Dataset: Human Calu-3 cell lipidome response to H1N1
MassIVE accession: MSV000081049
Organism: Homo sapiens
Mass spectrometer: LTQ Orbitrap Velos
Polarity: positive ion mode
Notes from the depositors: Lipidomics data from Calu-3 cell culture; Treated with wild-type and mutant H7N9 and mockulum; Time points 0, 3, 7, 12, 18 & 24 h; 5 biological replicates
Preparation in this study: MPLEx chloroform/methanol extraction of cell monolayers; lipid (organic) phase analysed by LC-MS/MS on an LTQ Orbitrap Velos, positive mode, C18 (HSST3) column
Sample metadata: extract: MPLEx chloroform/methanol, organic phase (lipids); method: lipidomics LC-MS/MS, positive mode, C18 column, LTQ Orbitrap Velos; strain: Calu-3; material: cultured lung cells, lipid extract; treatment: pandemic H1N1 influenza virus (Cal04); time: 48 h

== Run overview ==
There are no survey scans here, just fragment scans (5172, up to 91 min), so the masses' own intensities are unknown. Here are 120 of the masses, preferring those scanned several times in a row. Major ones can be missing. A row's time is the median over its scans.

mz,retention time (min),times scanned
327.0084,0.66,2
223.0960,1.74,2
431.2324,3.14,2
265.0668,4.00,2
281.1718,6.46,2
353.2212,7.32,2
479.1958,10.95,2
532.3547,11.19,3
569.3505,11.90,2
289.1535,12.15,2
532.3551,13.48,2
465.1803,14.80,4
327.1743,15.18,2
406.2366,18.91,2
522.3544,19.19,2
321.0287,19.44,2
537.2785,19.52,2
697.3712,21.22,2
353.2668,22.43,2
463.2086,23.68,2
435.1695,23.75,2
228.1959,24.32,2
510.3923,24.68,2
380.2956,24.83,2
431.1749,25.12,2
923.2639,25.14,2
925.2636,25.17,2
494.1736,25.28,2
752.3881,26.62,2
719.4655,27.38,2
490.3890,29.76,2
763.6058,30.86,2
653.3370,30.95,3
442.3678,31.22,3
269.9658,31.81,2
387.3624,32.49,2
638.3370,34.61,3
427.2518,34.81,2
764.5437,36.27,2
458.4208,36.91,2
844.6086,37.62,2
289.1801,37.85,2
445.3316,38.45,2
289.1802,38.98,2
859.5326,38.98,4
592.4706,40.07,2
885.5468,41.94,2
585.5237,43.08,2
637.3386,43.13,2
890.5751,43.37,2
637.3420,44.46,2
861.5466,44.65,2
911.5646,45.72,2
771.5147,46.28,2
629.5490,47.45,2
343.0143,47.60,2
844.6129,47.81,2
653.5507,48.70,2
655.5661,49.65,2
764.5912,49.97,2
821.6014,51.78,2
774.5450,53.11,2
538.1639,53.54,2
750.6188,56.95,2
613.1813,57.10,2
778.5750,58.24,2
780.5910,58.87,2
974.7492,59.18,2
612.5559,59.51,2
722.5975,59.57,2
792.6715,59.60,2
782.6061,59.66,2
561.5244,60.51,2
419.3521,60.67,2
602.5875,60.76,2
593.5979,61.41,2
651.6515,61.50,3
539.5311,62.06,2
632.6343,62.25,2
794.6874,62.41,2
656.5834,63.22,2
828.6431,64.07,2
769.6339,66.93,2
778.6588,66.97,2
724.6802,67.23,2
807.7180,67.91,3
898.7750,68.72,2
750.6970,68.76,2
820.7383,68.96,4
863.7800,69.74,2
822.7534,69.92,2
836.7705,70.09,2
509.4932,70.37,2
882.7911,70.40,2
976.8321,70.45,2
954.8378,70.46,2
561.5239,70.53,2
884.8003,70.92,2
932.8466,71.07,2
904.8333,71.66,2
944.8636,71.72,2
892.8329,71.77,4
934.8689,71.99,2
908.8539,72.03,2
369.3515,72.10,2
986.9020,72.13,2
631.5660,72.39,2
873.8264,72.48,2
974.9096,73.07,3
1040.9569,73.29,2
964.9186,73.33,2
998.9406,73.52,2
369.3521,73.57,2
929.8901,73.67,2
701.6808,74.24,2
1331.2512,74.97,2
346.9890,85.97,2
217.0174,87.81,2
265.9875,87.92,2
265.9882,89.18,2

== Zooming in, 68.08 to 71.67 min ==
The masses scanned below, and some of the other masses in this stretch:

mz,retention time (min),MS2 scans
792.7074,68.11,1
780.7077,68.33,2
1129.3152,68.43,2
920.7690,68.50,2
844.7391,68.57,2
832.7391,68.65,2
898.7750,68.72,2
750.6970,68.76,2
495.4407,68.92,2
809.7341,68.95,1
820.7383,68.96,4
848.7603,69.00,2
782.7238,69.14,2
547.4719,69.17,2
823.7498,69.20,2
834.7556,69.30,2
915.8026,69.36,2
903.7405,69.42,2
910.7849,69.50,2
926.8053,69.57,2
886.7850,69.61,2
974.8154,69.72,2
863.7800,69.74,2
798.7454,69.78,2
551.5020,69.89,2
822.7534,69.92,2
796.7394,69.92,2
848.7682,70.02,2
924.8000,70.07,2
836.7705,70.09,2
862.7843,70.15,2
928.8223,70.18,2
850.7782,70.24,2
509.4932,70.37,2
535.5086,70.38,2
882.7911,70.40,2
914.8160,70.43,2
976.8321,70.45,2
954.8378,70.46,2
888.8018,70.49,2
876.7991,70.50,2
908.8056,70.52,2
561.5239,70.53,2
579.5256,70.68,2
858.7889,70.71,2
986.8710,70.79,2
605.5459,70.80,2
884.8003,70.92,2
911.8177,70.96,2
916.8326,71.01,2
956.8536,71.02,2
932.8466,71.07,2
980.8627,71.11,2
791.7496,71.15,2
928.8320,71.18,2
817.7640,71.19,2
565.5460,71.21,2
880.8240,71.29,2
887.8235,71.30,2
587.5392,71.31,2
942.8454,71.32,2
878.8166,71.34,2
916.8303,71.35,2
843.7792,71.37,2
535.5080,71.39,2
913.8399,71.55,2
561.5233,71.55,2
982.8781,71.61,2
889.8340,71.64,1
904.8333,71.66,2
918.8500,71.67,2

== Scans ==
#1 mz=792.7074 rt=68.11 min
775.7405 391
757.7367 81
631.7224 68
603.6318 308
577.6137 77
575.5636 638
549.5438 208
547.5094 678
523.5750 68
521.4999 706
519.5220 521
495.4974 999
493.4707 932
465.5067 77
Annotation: Ion formula probably C49H94NO6+.

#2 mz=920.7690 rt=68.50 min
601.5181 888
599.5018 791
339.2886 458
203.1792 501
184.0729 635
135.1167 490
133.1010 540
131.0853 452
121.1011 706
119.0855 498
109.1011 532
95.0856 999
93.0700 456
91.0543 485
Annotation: [M+NH4]+ of TG 56:8, C59H98O6 (rule-based lipid annotation). Only the total of carbons and double bonds is known.
Assigned peaks: 91.0543 C7H7+; 93.0700 C7H9+; 95.0856 C7H11+; 109.1011 C8H13+; 119.0855 C9H11+; 121.1011 C9H13+; 131.0853 C10H11+; 133.1010 C10H13+; 135.1167 C10H15+; 203.1792 C15H23+; 339.2886 C21H39O3+; 599.5018 C39H67O4+; 601.5181 C39H69O4+

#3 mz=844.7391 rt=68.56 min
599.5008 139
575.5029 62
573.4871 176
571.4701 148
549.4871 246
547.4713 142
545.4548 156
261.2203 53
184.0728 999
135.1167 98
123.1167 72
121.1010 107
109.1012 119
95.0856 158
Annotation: Level 3: TG 50:4 | C53H94O6 | [M+NH4]+. Only the total of carbons and double bonds is known.
Assigned peaks: 95.0856 C7H11+; 109.1012 C8H13+; 121.1010 C9H13+; 123.1167 C9H15+; 135.1167 C10H15+; 261.2203 C18H29O+; 545.4548 C35H61O4+; 547.4713 C35H63O4+; 549.4871 C35H65O4+; 571.4701 C37H63O4+; 573.4871 C37H65O4+; 575.5029 C37H67O4+; 599.5008 C39H67O4+

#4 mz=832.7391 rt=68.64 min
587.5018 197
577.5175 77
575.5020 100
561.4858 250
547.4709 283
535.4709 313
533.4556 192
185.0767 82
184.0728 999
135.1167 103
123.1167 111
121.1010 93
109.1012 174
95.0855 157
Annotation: [M+NH4]+ of TG 49:3, C52H94O6 (rule-based lipid annotation). Sum composition; the individual chains are not resolved.
Assigned peaks: 95.0855 C7H11+; 109.1012 C8H13+; 121.1010 C9H13+; 123.1167 C9H15+; 135.1167 C10H15+; 533.4556 C34H61O4+; 535.4709 C34H63O4+; 547.4709 C35H63O4+; 561.4858 C36H65O4+; 575.5020 C37H67O4+; 577.5175 C37H69O4+; 587.5018 C38H67O4+

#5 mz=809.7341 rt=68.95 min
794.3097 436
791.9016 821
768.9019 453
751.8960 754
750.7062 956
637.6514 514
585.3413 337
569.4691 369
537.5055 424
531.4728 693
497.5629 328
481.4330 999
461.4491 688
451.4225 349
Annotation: Ion formula probably C49H97N2O6+. This ion alone may not settle the call.

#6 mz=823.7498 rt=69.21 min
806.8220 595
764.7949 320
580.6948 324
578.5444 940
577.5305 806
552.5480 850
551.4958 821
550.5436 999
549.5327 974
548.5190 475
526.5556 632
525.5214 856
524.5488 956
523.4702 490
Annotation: The ion is C50H99N2O6+. This ion alone may not settle the call.
Assigned peaks: 523.4702 C33H63O4+; 525.5214 C34H69O3+; 526.5556 C34H72NO2+; 549.5327 C35H69N2O2+; 577.5305 C36H69N2O3+

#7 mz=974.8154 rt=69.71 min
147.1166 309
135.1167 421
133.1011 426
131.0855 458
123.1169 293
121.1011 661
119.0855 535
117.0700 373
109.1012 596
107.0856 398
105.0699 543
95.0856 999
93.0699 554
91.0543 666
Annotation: Ion formula probably C63H108NO6+.
Assigned peaks: 91.0543 C7H7+; 93.0699 C7H9+; 95.0856 C7H11+; 105.0699 C8H9+; 107.0856 C8H11+; 109.1012 C8H13+; 117.0700 C9H9+; 119.0855 C9H11+; 121.1011 C9H13+; 123.1169 C9H15+; 131.0855 C10H11+; 133.1011 C10H13+; 135.1167 C10H15+; 147.1166 C11H15+

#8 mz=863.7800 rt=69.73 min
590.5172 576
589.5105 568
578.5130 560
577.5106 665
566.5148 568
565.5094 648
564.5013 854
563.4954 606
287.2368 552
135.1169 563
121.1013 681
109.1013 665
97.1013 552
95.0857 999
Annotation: Best formula C53H99NO6 as [M+NH4]+; not identified further.
Assigned peaks: 95.0857 C7H11+; 97.1013 C7H13+; 109.1013 C8H13+; 121.1013 C9H13+; 135.1169 C10H15+; 287.2368 C20H31O+; 564.5013 C35H66NO4+; 566.5148 C35H68NO4+; 578.5130 C36H68NO4+; 590.5172 C37H68NO4+

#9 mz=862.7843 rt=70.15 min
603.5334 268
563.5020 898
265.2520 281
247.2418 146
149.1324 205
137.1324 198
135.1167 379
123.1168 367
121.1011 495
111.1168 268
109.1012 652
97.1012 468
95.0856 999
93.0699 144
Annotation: triacylglycerol; TG 51:2; C54H100O6; [M+NH4]+.
Assigned peaks: 93.0699 C7H9+; 95.0856 C7H11+; 97.1012 C7H13+; 109.1012 C8H13+; 111.1168 C8H15+; 121.1011 C9H13+; 123.1168 C9H15+; 135.1167 C10H15+; 137.1324 C10H17+; 149.1324 C11H17+; 247.2418 C18H31+; 265.2520 C18H33O+; 563.5020 C36H67O4+; 603.5334 C39H71O4+

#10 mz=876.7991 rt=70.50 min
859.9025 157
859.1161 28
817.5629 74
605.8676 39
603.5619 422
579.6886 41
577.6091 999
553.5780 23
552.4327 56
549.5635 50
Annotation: The ion is C55H106NO6+. A better scan would help confirm this.

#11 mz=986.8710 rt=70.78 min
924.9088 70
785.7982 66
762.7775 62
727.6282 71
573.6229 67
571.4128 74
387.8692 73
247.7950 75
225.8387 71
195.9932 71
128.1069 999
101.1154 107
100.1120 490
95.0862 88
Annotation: Small ions: 100.1120 C6H14N+, 95.0862 C7H11+.

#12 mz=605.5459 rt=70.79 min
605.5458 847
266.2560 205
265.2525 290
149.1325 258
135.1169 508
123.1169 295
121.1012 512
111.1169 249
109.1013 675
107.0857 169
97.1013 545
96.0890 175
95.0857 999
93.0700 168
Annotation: Small ions: 149.1325 C11H17+, 135.1169 C10H15+, 123.1169 C9H15+, 121.1012 C9H13+, 111.1169 C8H15+, 109.1013 C8H13+, 107.0857 C8H11+, 97.1013 C7H13+, 95.0857 C7H11+, 93.0700 C7H9+.

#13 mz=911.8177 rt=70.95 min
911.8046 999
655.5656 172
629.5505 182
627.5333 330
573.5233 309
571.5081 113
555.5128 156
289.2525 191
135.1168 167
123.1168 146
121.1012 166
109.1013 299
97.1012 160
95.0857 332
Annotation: Small ions: 135.1168 C10H15+, 123.1168 C9H15+, 121.1012 C9H13+, 109.1013 C8H13+, 97.1012 C7H13+, 95.0857 C7H11+.

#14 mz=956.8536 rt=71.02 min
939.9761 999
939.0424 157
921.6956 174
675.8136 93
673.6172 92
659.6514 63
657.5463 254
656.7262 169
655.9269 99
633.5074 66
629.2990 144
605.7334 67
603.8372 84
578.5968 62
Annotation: Ion formula probably C61H112NO6+. The selected precursor is its M+2 isotope peak.

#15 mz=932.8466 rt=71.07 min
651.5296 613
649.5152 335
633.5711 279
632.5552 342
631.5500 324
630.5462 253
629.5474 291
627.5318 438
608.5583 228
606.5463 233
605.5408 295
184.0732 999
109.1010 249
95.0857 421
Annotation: Small ions: 109.1010 C8H13+, 95.0857 C7H11+.

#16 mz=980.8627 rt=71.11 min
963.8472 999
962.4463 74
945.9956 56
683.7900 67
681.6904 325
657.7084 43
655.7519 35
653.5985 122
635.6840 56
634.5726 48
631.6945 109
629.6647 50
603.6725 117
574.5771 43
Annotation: Ion formula probably C63H114NO6+.

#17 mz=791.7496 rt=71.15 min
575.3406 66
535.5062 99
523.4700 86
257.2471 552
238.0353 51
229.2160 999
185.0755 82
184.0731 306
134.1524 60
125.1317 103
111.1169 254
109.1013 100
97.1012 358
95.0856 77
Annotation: Small ions: 125.1317 C9H17+, 111.1169 C8H15+, 109.1013 C8H13+, 97.1012 C7H13+, 95.0856 C7H11+.

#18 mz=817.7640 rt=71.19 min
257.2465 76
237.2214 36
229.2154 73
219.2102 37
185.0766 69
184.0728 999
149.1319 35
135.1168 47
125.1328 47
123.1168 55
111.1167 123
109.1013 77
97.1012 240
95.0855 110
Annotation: Small ions: 123.1168 C9H15+, 111.1167 C8H15+, 109.1013 C8H13+, 97.1012 C7H13+, 95.0855 C7H11+.

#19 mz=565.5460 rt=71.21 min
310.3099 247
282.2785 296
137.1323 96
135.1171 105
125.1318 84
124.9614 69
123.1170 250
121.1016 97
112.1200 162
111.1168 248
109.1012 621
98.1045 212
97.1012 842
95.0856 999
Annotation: Small ions: 137.1323 C10H17+, 135.1171 C10H15+, 125.1318 C9H17+, 123.1170 C9H15+, 121.1016 C9H13+, 111.1168 C8H15+, 109.1012 C8H13+, 97.1012 C7H13+, 95.0856 C7H11+. Formula candidates: C39H69N2+ 0.24.

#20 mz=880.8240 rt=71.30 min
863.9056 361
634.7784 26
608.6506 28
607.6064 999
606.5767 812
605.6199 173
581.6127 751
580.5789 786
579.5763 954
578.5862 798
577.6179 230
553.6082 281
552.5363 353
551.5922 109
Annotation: Ion formula probably C55H108NO6+. The selected precursor is its M+2 isotope peak.

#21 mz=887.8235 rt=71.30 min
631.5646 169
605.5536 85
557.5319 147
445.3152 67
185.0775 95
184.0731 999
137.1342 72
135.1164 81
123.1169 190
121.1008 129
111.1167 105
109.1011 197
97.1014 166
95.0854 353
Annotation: Small ions: 135.1164 C10H15+, 123.1169 C9H15+, 121.1008 C9H13+, 111.1167 C8H15+, 109.1011 C8H13+, 97.1014 C7H13+, 95.0854 C7H11+.

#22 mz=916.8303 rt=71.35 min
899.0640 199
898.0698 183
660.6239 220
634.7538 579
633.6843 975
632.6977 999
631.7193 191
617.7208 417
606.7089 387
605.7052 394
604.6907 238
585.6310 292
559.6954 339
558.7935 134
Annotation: Ion formula probably C58H110NO6+.

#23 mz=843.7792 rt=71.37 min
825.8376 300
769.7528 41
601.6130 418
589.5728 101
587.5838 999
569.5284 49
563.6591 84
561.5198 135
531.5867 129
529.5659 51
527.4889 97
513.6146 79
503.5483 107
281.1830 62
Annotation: Ion formula probably C55H103O5+. A better scan would help confirm this. Some main peaks are unassigned, so the spectrum may be mixed.

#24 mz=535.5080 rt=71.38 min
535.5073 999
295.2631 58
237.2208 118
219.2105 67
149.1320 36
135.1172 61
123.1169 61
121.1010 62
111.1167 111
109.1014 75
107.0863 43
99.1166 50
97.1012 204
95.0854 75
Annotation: Ion formula probably C35H67O3+.
Assigned peaks: 95.0854 C7H11+; 97.1012 C7H13+; 99.1166 C7H15+; 107.0863 C8H11+; 109.1014 C8H13+; 111.1167 C8H15+; 121.1010 C9H13+; 123.1169 C9H15+; 135.1172 C10H15+; 149.1320 C11H17+; 219.2105 C16H27+; 237.2208 C16H29O+; 295.2631 C19H35O2+; 535.5073 C35H67O3+ (precursor)

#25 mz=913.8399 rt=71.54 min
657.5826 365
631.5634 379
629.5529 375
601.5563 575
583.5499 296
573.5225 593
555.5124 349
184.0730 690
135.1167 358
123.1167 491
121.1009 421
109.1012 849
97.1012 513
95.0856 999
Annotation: Small ions: 135.1167 C10H15+, 123.1167 C9H15+, 121.1009 C9H13+, 109.1012 C8H13+, 97.1012 C7H13+, 95.0856 C7H11+.

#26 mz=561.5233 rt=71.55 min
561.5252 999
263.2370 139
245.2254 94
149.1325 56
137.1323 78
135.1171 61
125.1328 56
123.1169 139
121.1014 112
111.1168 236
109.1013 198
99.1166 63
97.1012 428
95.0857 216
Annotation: Formula candidates: C37H69O3+ 0.74. If C37H69O3+: assigned product ions: 263.2370 C18H31O+, 245.2254 C18H29+, 149.1325 C11H17+, 137.1323 C10H17+, 135.1171 C10H15+, 125.1328 C9H17+, 123.1169 C9H15+, 121.1014 C9H13+, 111.1168 C8H15+, 109.1013 C8H13+, 99.1166 C7H15+, 97.1012 C7H13+, 95.0857 C7H11+.

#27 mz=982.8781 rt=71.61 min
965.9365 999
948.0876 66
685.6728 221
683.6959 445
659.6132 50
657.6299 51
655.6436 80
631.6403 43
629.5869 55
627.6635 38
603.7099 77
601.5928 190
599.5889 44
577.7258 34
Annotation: Ion formula probably C63H116NO6+. Some main peaks are unassigned, so the spectrum may be mixed.

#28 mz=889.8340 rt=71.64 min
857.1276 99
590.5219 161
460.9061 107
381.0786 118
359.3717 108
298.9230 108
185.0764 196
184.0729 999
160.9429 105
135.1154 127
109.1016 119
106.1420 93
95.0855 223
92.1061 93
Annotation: Small ions: 109.1016 C8H13+, 95.0855 C7H11+.

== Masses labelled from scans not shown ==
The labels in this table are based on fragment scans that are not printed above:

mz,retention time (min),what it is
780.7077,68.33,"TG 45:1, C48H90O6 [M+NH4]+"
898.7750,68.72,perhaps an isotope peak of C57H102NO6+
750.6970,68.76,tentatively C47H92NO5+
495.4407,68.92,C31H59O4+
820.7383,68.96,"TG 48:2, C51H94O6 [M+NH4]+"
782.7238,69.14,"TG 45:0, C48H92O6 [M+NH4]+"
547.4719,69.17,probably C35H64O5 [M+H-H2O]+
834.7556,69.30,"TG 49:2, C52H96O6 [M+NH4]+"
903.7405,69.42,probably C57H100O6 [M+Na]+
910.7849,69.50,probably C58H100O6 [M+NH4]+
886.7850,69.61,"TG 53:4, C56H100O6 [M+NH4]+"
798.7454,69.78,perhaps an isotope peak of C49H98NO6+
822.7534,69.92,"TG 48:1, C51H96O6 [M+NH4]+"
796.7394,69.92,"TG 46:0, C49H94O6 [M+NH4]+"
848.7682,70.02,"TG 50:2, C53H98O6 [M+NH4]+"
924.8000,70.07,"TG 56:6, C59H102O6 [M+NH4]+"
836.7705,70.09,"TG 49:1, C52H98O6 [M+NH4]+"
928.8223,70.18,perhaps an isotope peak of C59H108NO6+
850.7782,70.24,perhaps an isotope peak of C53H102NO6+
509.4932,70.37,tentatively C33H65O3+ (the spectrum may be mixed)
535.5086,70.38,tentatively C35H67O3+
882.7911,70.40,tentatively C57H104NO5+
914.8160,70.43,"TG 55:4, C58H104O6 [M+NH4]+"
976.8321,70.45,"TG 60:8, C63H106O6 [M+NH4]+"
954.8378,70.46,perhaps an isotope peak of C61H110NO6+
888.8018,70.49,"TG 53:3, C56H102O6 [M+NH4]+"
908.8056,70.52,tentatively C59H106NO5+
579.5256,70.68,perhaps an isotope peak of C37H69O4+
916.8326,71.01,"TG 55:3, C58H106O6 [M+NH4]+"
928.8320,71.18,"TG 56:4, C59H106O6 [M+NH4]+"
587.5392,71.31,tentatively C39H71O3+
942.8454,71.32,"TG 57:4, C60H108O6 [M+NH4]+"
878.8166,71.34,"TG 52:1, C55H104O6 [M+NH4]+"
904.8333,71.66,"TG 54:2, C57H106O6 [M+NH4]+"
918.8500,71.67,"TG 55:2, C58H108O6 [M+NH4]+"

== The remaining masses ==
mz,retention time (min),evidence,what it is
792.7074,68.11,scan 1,tentatively C49H94NO6+
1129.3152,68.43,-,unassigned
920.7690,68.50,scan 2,"TG 56:8, C59H98O6 [M+NH4]+"
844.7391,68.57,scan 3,"TG 50:4, C53H94O6 [M+NH4]+"
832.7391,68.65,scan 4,"TG 49:3, C52H94O6 [M+NH4]+"
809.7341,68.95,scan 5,tentatively C49H97N2O6+
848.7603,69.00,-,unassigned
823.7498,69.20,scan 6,probably C50H99N2O6+
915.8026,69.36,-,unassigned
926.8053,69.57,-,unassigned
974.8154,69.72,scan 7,tentatively C63H108NO6+
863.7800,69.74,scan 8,probably C53H99NO6 [M+NH4]+
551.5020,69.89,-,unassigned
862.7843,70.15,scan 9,"TG 51:2, C54H100O6 [M+NH4]+"
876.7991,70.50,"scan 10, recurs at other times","probably C55H106NO6+ (perhaps background, or a peak's tail)"
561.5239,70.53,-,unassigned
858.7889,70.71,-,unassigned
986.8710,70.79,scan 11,unassigned
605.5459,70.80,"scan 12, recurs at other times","unassigned (perhaps background, or a peak's tail)"
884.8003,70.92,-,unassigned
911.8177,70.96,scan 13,unassigned
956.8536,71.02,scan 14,perhaps an isotope peak of C61H112NO6+
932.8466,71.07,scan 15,unassigned
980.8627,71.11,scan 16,tentatively C63H114NO6+
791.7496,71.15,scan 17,unassigned
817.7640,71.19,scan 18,unassigned
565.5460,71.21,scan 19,unassigned
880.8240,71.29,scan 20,perhaps an isotope peak of C55H108NO6+
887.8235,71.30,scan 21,unassigned
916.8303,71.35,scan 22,tentatively C58H110NO6+
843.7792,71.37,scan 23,tentatively C55H103O5+ (the spectrum may be mixed)
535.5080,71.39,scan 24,tentatively C35H67O3+
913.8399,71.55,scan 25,unassigned
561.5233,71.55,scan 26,unassigned
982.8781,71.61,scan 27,tentatively C63H116NO6+ (the spectrum may be mixed)
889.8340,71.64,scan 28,unassigned